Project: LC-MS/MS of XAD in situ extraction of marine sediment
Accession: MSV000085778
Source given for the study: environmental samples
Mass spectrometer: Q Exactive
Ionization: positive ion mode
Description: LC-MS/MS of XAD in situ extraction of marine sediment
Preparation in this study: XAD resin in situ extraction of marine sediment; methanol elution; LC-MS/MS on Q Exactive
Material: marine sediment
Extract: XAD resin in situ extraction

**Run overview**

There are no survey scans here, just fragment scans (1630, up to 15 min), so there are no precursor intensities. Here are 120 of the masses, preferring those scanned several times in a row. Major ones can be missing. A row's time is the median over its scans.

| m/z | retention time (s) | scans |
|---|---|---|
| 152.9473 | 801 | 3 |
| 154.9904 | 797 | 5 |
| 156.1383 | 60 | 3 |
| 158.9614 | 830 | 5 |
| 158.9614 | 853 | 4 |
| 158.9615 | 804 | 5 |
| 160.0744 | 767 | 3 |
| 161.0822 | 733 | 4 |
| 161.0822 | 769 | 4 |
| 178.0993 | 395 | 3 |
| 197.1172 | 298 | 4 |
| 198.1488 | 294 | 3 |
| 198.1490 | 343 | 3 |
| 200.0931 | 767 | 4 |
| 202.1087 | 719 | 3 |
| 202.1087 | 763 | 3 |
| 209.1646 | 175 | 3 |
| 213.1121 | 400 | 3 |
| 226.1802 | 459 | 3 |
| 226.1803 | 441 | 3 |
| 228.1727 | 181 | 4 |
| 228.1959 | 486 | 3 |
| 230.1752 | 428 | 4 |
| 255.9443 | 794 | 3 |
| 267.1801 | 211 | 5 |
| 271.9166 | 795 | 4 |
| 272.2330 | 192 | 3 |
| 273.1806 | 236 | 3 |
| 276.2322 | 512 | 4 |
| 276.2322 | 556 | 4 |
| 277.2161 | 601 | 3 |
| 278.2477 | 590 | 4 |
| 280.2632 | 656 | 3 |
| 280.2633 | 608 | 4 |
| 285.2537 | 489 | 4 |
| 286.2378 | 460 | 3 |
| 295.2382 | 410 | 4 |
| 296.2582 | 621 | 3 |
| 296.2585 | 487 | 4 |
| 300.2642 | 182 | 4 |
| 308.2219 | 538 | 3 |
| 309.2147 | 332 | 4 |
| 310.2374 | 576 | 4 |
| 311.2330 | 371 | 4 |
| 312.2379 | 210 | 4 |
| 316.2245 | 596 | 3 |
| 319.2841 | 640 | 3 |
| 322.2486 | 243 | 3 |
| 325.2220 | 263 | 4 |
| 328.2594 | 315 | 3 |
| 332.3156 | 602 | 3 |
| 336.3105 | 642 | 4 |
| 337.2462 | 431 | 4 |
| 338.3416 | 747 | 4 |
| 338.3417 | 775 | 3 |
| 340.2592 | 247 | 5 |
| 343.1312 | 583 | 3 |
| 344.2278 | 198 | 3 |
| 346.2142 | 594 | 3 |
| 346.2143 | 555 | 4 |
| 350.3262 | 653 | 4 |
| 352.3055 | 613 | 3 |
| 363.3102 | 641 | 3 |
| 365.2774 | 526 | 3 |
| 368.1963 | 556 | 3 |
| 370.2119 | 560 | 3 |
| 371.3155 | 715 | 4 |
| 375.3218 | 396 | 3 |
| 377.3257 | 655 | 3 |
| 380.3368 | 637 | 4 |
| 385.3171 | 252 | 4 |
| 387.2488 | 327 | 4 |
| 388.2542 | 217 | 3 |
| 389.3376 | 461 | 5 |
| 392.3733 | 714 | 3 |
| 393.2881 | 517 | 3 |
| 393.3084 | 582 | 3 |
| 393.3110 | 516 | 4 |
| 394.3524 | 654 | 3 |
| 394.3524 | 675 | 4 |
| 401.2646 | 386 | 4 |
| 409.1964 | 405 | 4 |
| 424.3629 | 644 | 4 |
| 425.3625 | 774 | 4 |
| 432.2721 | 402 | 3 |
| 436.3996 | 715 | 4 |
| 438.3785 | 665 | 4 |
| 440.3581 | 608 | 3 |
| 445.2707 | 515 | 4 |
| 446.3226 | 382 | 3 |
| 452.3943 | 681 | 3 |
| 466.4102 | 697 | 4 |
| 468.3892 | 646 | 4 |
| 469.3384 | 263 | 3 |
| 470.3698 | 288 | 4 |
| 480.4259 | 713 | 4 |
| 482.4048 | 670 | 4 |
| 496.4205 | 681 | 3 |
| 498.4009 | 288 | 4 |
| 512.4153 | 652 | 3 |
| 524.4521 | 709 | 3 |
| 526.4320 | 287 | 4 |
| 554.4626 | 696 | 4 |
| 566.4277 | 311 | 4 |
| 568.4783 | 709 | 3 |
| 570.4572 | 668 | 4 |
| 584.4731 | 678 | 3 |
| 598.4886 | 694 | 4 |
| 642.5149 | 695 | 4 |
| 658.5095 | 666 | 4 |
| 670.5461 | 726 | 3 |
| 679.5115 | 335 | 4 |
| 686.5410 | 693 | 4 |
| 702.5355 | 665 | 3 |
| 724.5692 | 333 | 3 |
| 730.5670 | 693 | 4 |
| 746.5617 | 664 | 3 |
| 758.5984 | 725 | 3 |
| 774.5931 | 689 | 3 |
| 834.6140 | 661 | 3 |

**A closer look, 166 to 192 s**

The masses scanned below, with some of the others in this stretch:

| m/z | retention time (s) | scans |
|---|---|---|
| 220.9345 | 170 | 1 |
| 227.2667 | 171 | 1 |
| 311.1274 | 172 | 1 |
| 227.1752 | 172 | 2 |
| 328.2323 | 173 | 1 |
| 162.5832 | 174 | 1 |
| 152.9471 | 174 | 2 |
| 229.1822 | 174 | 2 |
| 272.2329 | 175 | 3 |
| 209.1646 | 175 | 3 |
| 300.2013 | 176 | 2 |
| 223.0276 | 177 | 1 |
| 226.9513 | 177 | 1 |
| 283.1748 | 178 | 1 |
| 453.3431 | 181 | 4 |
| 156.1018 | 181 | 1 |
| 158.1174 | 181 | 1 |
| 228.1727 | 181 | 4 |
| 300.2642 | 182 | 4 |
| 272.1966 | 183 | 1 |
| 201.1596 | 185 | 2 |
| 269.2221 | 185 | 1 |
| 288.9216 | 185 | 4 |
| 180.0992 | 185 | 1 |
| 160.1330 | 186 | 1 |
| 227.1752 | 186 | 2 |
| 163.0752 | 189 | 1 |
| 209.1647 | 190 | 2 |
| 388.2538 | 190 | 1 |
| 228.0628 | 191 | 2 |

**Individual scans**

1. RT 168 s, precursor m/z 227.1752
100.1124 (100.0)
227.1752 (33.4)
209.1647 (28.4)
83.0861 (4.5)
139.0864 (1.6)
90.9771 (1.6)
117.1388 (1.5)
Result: Ion formula C12H23N2O2+; adduct and structure open. (p = 1.00).
Annotated peaks: m/z 83.0861 C6H11+ | m/z 100.1124 C6H14N+ | m/z 209.1647 C12H21N2O+ (H2O lost) | m/z 227.1752 C12H23N2O2+ (precursor)

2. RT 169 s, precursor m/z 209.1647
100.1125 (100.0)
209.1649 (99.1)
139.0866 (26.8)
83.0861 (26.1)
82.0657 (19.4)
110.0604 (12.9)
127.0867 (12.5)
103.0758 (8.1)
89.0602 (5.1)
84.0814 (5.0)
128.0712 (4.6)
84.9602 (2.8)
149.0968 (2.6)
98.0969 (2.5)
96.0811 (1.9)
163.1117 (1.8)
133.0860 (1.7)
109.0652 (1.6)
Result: Ion formula C12H21N2O+; adduct and structure open. (p = 0.96).
Annotated peaks: m/z 82.0657 C5H8N+ | m/z 83.0861 C6H11+ | m/z 84.0814 C5H10N+ | m/z 100.1125 C6H14N+ | m/z 110.0604 C6H8NO+ (C6H13N lost) | m/z 127.0867 C6H11N2O+ (C6H10 lost) | m/z 139.0866 C7H11N2O+ (C5H10 lost) | m/z 209.1649 C12H21N2O+ (precursor)

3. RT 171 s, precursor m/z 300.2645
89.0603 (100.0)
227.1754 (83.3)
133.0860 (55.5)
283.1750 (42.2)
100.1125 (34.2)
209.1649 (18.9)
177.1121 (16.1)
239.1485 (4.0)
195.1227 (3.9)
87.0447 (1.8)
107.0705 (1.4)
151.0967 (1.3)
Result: Fragments with one fitting formula: 100.1125 C6H14N+, 89.0603 C4H9O2+. Commonly read as 89.0603 (polyethylene glycol unit), though other structures fit. No confident formula. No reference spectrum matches.

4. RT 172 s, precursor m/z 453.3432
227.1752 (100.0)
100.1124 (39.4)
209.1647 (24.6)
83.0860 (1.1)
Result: Ion formula C24H45N4O4+; adduct and structure open. (p = 0.91).
Annotated peaks: m/z 100.1124 C6H14N+ | m/z 209.1647 C12H21N2O+ | m/z 227.1752 C12H23N2O2+

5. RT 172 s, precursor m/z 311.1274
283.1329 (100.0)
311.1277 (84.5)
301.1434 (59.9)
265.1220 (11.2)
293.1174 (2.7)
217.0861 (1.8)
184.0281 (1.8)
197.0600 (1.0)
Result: Ion formula C19H19O4+; adduct and structure open. (p = 0.98).
Annotated peaks: m/z 265.1220 C18H17O2+ (CH2O2 lost) | m/z 283.1329 C18H19O3+ (CO lost) | m/z 311.1277 C19H19O4+ (precursor)

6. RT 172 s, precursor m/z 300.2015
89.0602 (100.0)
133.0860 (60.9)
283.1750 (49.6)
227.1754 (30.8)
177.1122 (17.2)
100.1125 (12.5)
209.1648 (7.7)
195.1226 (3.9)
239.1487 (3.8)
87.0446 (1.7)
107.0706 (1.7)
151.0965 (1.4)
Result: Hexaethylene glycol, OCCOCCOCCOCCOCCOCCO; C12H26O7, [M+NH4]+. No standard was run. (p = 0.93).
Chance of each structure for C12H26O7 [M+NH4]+: Hexaethylene glycol, OCCOCCOCCOCCOCCOCCO (93%) | other (7%)
Annotated peaks: m/z 89.0602 C4H9O2+ (*CCOCCO) | m/z 133.0860 C6H13O3+ (*CCOCCOCCO) | m/z 283.1750 C12H27O7+ (NH3 lost)

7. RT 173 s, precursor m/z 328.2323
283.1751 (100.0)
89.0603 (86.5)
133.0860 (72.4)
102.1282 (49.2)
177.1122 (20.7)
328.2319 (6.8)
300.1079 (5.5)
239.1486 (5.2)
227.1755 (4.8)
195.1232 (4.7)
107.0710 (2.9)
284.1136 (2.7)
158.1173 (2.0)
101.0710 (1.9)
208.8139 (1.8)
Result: Tentative composition C14H34NO7+. (p = 0.90).
Annotated peaks: m/z 89.0603 C4H9O2+ | m/z 133.0860 C6H13O3+ | m/z 177.1122 C8H17O4+ | m/z 195.1232 C8H19O5+ | m/z 239.1486 C10H23O6+ (C4H11NO lost) | m/z 283.1751 C12H27O7+ (C2H7N lost) | m/z 328.2319 C14H34NO7+ (precursor)

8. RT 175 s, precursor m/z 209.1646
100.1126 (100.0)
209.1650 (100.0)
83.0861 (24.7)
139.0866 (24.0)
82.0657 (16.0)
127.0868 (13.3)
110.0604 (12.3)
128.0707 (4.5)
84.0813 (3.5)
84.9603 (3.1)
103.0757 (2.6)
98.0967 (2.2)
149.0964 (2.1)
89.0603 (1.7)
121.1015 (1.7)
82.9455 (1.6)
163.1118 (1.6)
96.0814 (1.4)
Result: Ion formula C12H21N2O+; adduct and structure open. (p = 0.96).
Annotated peaks: m/z 82.0657 C5H8N+ | m/z 83.0861 C6H11+ | m/z 100.1126 C6H14N+ | m/z 110.0604 C6H8NO+ (C6H13N lost) | m/z 127.0868 C6H11N2O+ (C6H10 lost) | m/z 139.0866 C7H11N2O+ (C5H10 lost) | m/z 209.1650 C12H21N2O+ (precursor)

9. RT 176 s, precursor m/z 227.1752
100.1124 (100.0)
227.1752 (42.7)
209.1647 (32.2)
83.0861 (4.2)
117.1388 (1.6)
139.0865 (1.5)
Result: Ion formula C12H23N2O2+; adduct and structure open. (p = 1.00).
Annotated peaks: m/z 83.0861 C6H11+ | m/z 100.1124 C6H14N+ | m/z 209.1647 C12H21N2O+ (H2O lost) | m/z 227.1752 C12H23N2O2+ (precursor)

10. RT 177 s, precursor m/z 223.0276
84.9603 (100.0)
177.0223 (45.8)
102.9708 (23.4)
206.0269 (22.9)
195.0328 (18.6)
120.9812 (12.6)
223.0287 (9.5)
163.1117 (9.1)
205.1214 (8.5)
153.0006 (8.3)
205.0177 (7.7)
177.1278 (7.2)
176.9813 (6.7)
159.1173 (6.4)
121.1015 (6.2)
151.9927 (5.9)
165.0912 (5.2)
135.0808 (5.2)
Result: Neutral losses: CO to 195.0328, CH2O2 to 177.0223. No confident formula. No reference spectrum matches.

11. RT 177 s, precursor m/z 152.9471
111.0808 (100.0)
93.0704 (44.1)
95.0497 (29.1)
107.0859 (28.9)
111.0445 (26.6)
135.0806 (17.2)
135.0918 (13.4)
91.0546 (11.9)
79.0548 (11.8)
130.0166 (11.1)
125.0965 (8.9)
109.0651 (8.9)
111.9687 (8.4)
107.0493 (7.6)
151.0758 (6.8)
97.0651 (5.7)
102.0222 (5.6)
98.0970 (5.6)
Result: No confident formula. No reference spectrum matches.

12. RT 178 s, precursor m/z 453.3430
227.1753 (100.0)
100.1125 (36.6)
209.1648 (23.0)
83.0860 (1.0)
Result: Ion formula C24H45N4O4+; adduct and structure open. (p = 0.91).
Annotated peaks: m/z 100.1125 C6H14N+ | m/z 209.1648 C12H21N2O+ | m/z 227.1753 C12H23N2O2+

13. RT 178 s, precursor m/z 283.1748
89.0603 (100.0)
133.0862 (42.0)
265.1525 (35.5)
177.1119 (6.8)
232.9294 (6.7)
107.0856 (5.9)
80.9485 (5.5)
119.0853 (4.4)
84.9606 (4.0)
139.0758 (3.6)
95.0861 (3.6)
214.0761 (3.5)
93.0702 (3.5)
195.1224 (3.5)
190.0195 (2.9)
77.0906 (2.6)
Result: Appears at about the same time as scan 6, and together they fit one molecule, C12H26O7, as [M+NH4]+ there and [M+H]+ here. Likely Hexaethylene glycol, OCCOCCOCCOCCOCCOCCO (C12H26O7, [M+H]+). (p = 0.80).
Chance of each structure for C12H26O7 [M+H]+: Hexaethylene glycol, OCCOCCOCCOCCOCCOCCO (80%) | other (20%)
Annotated peaks: m/z 89.0603 C4H9O2+ (*CCOCCO) | m/z 107.0856 C8H11+ | m/z 119.0853 C9H11+ | m/z 133.0862 C6H13O3+ (*CCOCCOCCO) | m/z 177.1119 C8H17O4+ (*CCOCCOCCOCCO)

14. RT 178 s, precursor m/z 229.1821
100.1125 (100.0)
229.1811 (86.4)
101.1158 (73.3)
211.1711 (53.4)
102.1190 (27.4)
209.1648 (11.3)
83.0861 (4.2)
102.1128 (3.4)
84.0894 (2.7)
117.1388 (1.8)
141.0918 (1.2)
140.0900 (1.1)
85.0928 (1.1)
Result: Ion formula C12H23N2O2+; adduct and structure open. What was isolated is the M+2 isotope of that ion.

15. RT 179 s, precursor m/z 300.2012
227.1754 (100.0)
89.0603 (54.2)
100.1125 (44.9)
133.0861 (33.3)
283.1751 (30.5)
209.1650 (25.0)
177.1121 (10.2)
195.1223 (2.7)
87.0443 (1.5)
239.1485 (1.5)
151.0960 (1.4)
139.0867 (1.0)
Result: Ion formula C12H30NO7+; adduct and structure open. (p = 1.00). Class: Organooxygen compounds.
Annotated peaks: m/z 89.0603 C4H9O2+ | m/z 133.0861 C6H13O3+ | m/z 283.1751 C12H27O7+ (NH3 lost)

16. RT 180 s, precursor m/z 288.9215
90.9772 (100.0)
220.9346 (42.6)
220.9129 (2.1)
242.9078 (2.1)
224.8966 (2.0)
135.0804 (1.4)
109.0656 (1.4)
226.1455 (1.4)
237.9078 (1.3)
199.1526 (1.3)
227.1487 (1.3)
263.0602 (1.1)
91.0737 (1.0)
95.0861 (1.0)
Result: Likely inorganic or metal-containing ion. A better scan would help confirm this. (p = 0.78)

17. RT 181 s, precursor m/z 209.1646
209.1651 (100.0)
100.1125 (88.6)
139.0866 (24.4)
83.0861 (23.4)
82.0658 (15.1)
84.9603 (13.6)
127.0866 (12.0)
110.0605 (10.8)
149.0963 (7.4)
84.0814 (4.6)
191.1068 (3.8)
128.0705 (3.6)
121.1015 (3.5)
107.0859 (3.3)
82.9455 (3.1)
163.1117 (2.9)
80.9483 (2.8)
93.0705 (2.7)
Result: Ion formula C12H21N2O+; adduct and structure open. (p = 0.96).
Annotated peaks: m/z 82.0658 C5H8N+ | m/z 83.0861 C6H11+ | m/z 84.0814 C5H10N+ | m/z 100.1125 C6H14N+ | m/z 110.0605 C6H8NO+ (C6H13N lost) | m/z 127.0866 C6H11N2O+ (C6H10 lost) | m/z 139.0866 C7H11N2O+ (C5H10 lost) | m/z 149.0963 C10H13O+ (C2H8N2 lost) | m/z 209.1651 C12H21N2O+ (precursor)

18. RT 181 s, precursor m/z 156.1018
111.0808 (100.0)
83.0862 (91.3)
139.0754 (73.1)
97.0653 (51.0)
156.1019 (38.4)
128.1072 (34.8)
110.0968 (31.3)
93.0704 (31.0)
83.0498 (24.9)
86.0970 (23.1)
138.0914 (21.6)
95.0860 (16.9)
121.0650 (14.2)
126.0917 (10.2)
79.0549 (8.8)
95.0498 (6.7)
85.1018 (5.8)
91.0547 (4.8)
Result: Ion formula C8H14NO2+; adduct and structure open. (p = 1.00).
Annotated peaks: m/z 79.0549 C6H7+ (C2H7NO2 lost) | m/z 83.0498 C5H7O+ (C3H7NO lost) | m/z 83.0862 C6H11+ (C2H3NO2 lost) | m/z 85.1018 C6H13+ (C2HNO2 lost) | m/z 86.0970 C5H12N+ (C3H2O2 lost) | m/z 91.0547 C7H7+ | m/z 93.0704 C7H9+ (CH5NO2 lost) | m/z 95.0498 C6H7O+ (C2H7NO lost) | m/z 95.0860 C7H11+ (CH3NO2 lost) | m/z 97.0653 C6H9O+ (C2H5NO lost) | m/z 110.0968 C7H12N+ (CH2O2 lost) | m/z 111.0808 C7H11O+ (CH3NO lost) | m/z 121.0650 C8H9O+ (H2O + NH3 lost) | m/z 126.0917 C7H12NO+ (CH2O lost) | m/z 128.1072 C7H14NO+ (CO lost) | m/z 138.0914 C8H12NO+ (H2O lost) | m/z 139.0754 C8H11O2+ (NH3 lost) | m/z 156.1019 C8H14NO2+ (precursor)

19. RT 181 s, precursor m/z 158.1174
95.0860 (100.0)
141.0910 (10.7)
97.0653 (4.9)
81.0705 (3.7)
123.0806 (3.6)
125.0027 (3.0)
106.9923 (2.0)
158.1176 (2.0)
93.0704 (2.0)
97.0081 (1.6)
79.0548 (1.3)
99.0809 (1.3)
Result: Ion formula C8H16NO2+; adduct and structure open. (p = 1.00).
Annotated peaks: m/z 95.0860 C7H11+ (CH5NO2 lost) | m/z 97.0653 C6H9O+ (C2H7NO lost) | m/z 141.0910 C8H13O2+ (NH3 lost) | m/z 158.1176 C8H16NO2+ (precursor)

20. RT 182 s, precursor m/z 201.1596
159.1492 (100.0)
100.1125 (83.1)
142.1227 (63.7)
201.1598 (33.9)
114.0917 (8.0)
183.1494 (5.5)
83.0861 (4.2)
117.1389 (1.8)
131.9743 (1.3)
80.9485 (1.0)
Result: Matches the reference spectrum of N,n'-diacetyl-1,6-diaminohexane. Formula C10H20N2O2, ion [M+H]+, structure CC(=O)NCCCCCCNC(C)=O.
Annotated peaks: m/z 83.0861 C6H11+ | m/z 100.1125 C6H14N+ | m/z 117.1389 C6H17N2+ (C4H4O2 lost) | m/z 142.1227 C8H16NO+ (*CCCCCCNC(C)=O) | m/z 159.1492 C8H19N2O+ (C2H2O lost) | m/z 183.1494 C10H19N2O+ (H2O lost) | m/z 201.1598 C10H21N2O2+ (precursor)

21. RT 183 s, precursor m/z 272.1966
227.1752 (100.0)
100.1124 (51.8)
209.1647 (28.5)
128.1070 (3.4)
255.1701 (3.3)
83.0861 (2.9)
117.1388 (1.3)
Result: Tentative composition C13H26N3O3+. (p = 0.87).
Annotated peaks: m/z 100.1124 C6H14N+ | m/z 209.1647 C12H21N2O+ (CH5NO2 lost) | m/z 227.1752 C12H23N2O2+ (CH3NO lost)

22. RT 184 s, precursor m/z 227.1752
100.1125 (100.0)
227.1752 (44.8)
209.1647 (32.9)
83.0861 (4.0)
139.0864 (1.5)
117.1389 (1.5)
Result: Ion formula C12H23N2O2+; adduct and structure open. (p = 1.00).
Annotated peaks: m/z 83.0861 C6H11+ | m/z 100.1125 C6H14N+ | m/z 209.1647 C12H21N2O+ (H2O lost) | m/z 227.1752 C12H23N2O2+ (precursor)

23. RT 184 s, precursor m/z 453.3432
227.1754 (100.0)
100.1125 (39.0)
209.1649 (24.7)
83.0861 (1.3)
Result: Ion formula C24H45N4O4+; adduct and structure open. (p = 0.91).
Annotated peaks: m/z 100.1125 C6H14N+ | m/z 209.1649 C12H21N2O+ | m/z 227.1754 C12H23N2O2+

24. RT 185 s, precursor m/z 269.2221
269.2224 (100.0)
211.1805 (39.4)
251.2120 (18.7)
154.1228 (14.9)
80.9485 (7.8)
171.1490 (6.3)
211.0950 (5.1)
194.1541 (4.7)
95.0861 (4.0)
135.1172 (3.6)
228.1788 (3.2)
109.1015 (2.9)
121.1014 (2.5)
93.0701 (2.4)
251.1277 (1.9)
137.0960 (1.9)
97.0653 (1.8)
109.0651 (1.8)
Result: Tentative composition C15H29N2O2+. (p = 0.61).
Annotated peaks: m/z 93.0701 C7H9+ | m/z 95.0861 C7H11+ | m/z 97.0653 C6H9O+ | m/z 109.0651 C7H9O+ | m/z 109.1015 C8H13+ | m/z 121.1014 C9H13+ | m/z 135.1172 C10H15+ | m/z 137.0960 C9H13O+ | m/z 154.1228 C9H16NO+ | m/z 171.1490 C9H19N2O+ (C6H10O lost) | m/z 194.1541 C12H20NO+ (C3H9NO lost) | m/z 211.1805 C12H23N2O+ (C3H6O lost) | m/z 251.2120 C15H27N2O+ (H2O lost) | m/z 269.2224 C15H29N2O2+ (precursor)

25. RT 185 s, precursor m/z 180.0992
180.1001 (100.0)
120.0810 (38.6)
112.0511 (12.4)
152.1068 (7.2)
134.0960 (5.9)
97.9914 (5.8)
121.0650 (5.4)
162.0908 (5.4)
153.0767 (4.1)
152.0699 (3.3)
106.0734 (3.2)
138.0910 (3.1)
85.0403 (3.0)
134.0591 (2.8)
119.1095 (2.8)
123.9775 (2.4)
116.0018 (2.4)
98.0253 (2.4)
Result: Ion formula C8H15NNaO2+; adduct and structure open. Another ion of the same compound would help confirm this. (p = 0.94).
Annotated peaks: m/z 120.0810 C8H10N+ | m/z 121.0650 C8H9O+ | m/z 138.0910 C8H12NO+ | m/z 180.1001 C8H15NNaO2+ (precursor)

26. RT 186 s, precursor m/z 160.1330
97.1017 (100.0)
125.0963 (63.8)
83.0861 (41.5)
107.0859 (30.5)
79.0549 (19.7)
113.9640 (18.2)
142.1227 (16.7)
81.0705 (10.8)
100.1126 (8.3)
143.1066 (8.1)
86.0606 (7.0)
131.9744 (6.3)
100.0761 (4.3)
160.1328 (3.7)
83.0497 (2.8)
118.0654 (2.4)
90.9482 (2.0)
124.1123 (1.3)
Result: Ion formula C8H18NO2+; adduct and structure open. (p = 1.00).
Annotated peaks: m/z 79.0549 C6H7+ | m/z 81.0705 C6H9+ | m/z 83.0861 C6H11+ (C2H7NO2 lost) | m/z 86.0606 C4H8NO+ (C4H10O lost) | m/z 97.1017 C7H13+ (CH5NO2 lost) | m/z 100.0761 C5H10NO+ (C3H8O lost) | m/z 100.1126 C6H14N+ (C2H4O2 lost) | m/z 107.0859 C8H11+ (2 H2O + NH3 lost) | m/z 125.0963 C8H13O+ (H2O + NH3 lost) | m/z 142.1227 C8H16NO+ (H2O lost) | m/z 143.1066 C8H15O2+ (NH3 lost) | m/z 160.1328 C8H18NO2+ (precursor)

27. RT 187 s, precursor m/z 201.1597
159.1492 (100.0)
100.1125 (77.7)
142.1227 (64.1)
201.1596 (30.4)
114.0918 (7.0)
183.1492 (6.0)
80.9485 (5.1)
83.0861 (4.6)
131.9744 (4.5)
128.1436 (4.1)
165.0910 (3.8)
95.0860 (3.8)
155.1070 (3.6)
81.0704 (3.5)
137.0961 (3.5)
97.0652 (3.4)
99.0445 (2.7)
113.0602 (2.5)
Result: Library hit: N,n'-diacetyl-1,6-diaminohexane; C10H20N2O2; [M+H]+; CC(=O)NCCCCCCNC(C)=O.
Annotated peaks: m/z 83.0861 C6H11+ | m/z 100.1125 C6H14N+ | m/z 142.1227 C8H16NO+ (*CCCCCCNC(C)=O) | m/z 159.1492 C8H19N2O+ (C2H2O lost) | m/z 183.1492 C10H19N2O+ (H2O lost) | m/z 201.1596 C10H21N2O2+ (precursor)

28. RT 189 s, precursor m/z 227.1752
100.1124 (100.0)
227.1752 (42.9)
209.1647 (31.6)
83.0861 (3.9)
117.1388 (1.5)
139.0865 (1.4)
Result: Ion formula C12H23N2O2+; adduct and structure open. (p = 1.00).
Annotated peaks: m/z 100.1124 C6H14N+ | m/z 209.1647 C12H21N2O+ (H2O lost) | m/z 227.1752 C12H23N2O2+ (precursor)

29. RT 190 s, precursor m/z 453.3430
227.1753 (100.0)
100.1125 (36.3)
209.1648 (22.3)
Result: Ion formula C24H45N4O4+; adduct and structure open. (p = 0.91).
Annotated peaks: m/z 100.1125 C6H14N+ | m/z 209.1648 C12H21N2O+ | m/z 227.1753 C12H23N2O2+

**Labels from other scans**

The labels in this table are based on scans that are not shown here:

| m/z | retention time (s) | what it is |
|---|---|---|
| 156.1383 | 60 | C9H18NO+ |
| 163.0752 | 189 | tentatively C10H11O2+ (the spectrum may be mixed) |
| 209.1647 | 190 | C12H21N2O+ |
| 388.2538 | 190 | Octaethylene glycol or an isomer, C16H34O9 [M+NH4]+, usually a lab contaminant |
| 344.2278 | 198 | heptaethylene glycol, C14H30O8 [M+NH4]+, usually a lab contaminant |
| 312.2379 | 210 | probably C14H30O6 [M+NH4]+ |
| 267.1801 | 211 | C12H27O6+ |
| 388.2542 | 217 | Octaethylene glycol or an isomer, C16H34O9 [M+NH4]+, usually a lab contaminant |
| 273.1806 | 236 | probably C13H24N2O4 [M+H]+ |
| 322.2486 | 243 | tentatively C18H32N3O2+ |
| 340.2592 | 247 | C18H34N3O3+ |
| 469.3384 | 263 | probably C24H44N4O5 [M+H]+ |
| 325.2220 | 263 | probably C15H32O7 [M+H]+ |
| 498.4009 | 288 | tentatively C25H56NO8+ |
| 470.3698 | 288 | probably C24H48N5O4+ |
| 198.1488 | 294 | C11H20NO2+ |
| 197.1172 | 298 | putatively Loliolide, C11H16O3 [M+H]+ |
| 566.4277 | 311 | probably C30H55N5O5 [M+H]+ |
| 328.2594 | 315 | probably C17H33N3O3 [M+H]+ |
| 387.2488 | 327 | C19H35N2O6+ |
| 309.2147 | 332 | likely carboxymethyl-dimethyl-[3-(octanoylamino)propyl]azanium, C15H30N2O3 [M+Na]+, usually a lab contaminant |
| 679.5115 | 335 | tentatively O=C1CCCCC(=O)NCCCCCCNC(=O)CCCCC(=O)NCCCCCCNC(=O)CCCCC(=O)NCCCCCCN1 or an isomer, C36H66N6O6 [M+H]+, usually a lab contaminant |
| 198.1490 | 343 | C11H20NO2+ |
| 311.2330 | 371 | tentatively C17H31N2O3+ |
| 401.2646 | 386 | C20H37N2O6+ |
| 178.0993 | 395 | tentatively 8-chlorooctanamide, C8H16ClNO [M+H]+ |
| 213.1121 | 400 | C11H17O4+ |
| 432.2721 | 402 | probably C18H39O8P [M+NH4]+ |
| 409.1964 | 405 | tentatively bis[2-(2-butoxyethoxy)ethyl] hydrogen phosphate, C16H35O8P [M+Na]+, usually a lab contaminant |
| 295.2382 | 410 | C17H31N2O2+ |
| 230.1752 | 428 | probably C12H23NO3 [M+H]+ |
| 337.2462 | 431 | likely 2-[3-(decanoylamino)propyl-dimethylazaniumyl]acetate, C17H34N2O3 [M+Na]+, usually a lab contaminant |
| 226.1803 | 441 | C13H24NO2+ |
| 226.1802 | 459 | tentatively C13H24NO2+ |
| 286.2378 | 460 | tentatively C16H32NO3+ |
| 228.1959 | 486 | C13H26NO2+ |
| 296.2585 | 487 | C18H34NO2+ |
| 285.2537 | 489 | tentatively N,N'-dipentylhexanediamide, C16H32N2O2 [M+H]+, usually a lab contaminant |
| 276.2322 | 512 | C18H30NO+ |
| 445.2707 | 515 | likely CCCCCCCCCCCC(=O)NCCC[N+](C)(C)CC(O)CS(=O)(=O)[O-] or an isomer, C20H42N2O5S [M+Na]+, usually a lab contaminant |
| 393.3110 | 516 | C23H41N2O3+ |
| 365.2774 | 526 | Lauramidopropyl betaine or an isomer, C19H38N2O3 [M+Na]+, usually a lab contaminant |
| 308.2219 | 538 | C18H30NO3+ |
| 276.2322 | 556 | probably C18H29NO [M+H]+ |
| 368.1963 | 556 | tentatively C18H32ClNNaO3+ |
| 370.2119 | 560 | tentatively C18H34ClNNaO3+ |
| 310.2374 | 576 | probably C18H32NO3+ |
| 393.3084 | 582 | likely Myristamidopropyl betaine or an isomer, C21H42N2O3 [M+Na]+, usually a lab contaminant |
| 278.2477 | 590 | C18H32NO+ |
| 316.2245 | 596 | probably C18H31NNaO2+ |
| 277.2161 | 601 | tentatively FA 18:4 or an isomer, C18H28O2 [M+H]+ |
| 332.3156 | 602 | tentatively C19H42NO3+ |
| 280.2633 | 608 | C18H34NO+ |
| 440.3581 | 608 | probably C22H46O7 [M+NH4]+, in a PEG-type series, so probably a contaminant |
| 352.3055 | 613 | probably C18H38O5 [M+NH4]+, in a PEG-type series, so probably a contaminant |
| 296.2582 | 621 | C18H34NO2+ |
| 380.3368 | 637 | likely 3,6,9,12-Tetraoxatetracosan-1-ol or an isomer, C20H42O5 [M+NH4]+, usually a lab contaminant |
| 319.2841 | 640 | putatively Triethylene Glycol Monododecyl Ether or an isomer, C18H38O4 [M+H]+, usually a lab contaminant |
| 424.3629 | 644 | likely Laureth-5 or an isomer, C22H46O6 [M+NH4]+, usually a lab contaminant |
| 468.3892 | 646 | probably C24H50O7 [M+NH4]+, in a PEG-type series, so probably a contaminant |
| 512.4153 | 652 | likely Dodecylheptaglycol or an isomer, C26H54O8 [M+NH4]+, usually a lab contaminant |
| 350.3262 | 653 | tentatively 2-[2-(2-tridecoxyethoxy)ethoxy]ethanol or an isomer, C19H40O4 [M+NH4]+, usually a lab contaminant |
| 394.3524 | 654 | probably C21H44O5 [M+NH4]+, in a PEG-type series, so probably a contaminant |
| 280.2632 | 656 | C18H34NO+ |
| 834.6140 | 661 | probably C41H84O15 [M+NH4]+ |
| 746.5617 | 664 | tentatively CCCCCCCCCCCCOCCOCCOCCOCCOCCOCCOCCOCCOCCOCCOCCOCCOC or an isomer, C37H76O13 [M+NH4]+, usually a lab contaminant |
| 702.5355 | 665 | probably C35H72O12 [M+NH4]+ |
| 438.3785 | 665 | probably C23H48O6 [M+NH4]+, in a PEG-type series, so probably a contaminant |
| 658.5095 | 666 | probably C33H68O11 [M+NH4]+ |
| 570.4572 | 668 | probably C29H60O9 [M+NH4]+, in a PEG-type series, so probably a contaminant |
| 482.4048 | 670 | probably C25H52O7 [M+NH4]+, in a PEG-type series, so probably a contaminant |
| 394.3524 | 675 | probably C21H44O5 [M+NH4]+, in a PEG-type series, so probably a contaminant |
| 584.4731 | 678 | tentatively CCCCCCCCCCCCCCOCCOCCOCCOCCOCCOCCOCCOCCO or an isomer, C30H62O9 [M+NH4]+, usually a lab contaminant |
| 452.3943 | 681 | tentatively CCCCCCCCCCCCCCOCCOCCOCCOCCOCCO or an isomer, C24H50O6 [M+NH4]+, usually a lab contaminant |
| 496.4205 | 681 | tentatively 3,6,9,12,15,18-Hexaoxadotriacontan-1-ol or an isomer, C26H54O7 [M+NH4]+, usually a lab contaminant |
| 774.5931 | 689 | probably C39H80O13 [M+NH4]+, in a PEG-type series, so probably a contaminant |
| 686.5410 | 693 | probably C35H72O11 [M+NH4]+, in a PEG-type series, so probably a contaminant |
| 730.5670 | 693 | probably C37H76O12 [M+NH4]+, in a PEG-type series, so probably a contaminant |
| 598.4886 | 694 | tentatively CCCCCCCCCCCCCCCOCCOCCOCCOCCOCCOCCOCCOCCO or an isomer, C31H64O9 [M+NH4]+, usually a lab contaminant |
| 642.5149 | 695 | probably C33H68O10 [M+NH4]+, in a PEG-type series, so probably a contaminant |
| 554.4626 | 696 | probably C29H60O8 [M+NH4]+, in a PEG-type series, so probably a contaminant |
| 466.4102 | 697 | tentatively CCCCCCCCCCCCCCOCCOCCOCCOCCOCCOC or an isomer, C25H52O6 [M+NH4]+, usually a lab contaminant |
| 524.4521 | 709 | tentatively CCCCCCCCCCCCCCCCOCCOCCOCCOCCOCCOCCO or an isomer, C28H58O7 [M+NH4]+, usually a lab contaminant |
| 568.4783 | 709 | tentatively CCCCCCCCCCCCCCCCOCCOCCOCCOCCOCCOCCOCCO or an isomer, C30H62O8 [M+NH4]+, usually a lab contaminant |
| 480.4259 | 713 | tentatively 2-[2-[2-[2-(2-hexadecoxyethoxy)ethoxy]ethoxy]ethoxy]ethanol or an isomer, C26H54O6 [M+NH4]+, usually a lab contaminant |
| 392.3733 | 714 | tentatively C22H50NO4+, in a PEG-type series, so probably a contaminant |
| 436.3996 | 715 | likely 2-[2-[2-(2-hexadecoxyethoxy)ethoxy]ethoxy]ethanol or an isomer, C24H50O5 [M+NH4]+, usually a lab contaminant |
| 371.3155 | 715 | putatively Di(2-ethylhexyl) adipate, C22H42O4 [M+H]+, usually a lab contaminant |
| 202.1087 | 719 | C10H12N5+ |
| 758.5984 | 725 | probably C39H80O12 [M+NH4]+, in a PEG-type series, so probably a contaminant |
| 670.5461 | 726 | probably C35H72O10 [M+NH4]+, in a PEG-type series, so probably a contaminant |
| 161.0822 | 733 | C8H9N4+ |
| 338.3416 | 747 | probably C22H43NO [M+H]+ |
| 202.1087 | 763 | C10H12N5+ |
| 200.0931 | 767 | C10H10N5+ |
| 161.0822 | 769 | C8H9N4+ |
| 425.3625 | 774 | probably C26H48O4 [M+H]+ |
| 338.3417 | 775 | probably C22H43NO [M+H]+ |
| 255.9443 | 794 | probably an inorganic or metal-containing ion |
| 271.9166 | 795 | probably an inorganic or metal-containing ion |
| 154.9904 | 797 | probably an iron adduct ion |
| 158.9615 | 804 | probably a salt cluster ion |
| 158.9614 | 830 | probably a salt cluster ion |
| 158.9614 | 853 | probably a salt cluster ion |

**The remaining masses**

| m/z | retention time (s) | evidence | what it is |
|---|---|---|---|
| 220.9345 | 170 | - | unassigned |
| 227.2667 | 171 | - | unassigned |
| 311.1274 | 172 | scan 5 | C19H19O4+ |
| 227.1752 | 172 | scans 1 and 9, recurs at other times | C12H23N2O2+ (perhaps background, or a peak's tail) |
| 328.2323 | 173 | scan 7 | tentatively C14H34NO7+, in a PEG-type series, so probably a contaminant |
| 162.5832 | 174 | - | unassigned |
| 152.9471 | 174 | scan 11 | unassigned |
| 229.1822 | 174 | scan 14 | perhaps an isotope peak of C12H23N2O2+ |
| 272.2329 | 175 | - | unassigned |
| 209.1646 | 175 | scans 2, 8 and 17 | C12H21N2O+ |
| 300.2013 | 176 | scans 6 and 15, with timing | probably [M+NH4]+ of the molecule that gives 283.1748 (likely Hexaethylene glycol), usually a lab contaminant |
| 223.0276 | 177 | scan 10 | unassigned |
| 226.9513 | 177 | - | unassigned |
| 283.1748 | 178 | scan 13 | likely Hexaethylene glycol, C12H26O7 [M+H]+, usually a lab contaminant |
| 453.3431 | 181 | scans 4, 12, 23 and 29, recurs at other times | C24H45N4O4+ (perhaps background, or a peak's tail) |
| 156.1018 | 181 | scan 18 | C8H14NO2+ |
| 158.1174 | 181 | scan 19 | C8H16NO2+ |
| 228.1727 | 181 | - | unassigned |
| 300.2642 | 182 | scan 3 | unassigned |
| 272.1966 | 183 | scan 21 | tentatively C13H26N3O3+ |
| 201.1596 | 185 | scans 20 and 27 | putatively N,n'-diacetyl-1,6-diaminohexane, C10H20N2O2 [M+H]+ |
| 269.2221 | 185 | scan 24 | tentatively C15H29N2O2+ |
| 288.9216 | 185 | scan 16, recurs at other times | probably an inorganic or metal-containing ion (perhaps background, or a peak's tail) |
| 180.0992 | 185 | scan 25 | probably C8H15NNaO2+ |
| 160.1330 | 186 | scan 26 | C8H18NO2+ |
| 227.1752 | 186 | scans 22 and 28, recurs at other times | C12H23N2O2+ (perhaps background, or a peak's tail) |
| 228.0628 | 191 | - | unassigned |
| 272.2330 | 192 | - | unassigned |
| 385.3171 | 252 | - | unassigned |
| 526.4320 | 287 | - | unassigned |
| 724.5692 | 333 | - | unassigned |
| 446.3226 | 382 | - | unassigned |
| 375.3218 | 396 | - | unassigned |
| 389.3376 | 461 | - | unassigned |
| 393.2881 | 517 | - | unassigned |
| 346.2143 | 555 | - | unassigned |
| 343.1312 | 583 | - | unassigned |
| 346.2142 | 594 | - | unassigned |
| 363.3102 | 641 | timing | probably [M+H]+ of the molecule that gives 380.3368 (likely 3,6,9,12-Tetraoxatetracosan-1-ol or an isomer), usually a lab contaminant |
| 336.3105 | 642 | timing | probably [M+NH4]+ of the molecule that gives 319.2841 (putatively Triethylene Glycol Monododecyl Ether or an isomer), usually a lab contaminant |
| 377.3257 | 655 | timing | probably [M+H]+ of the molecule that gives 394.3524 (C21H44O5), in a PEG-type series, so probably a contaminant |
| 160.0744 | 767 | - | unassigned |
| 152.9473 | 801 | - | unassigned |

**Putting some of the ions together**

- At 178 s, 2 masses probably come from one molecule, likely Hexaethylene glycol (C12H26O7), usually a lab contaminant: 283.1748 [M+H]+ and 300.2013 [M+NH4]+.
- At 637 s, 2 masses probably come from one molecule, likely 3,6,9,12-Tetraoxatetracosan-1-ol or an isomer (C20H42O5), usually a lab contaminant: 380.3368 [M+NH4]+ and 363.3102 [M+H]+.
- At 640 s, 2 masses probably come from one molecule, putatively Triethylene Glycol Monododecyl Ether or an isomer (C18H38O4), usually a lab contaminant: 319.2841 [M+H]+ and 336.3105 [M+NH4]+.
- At 654 s, 2 masses probably come from one molecule, C21H44O5, in a PEG-type series, so probably a contaminant: 394.3524 [M+NH4]+ and 377.3257 [M+H]+.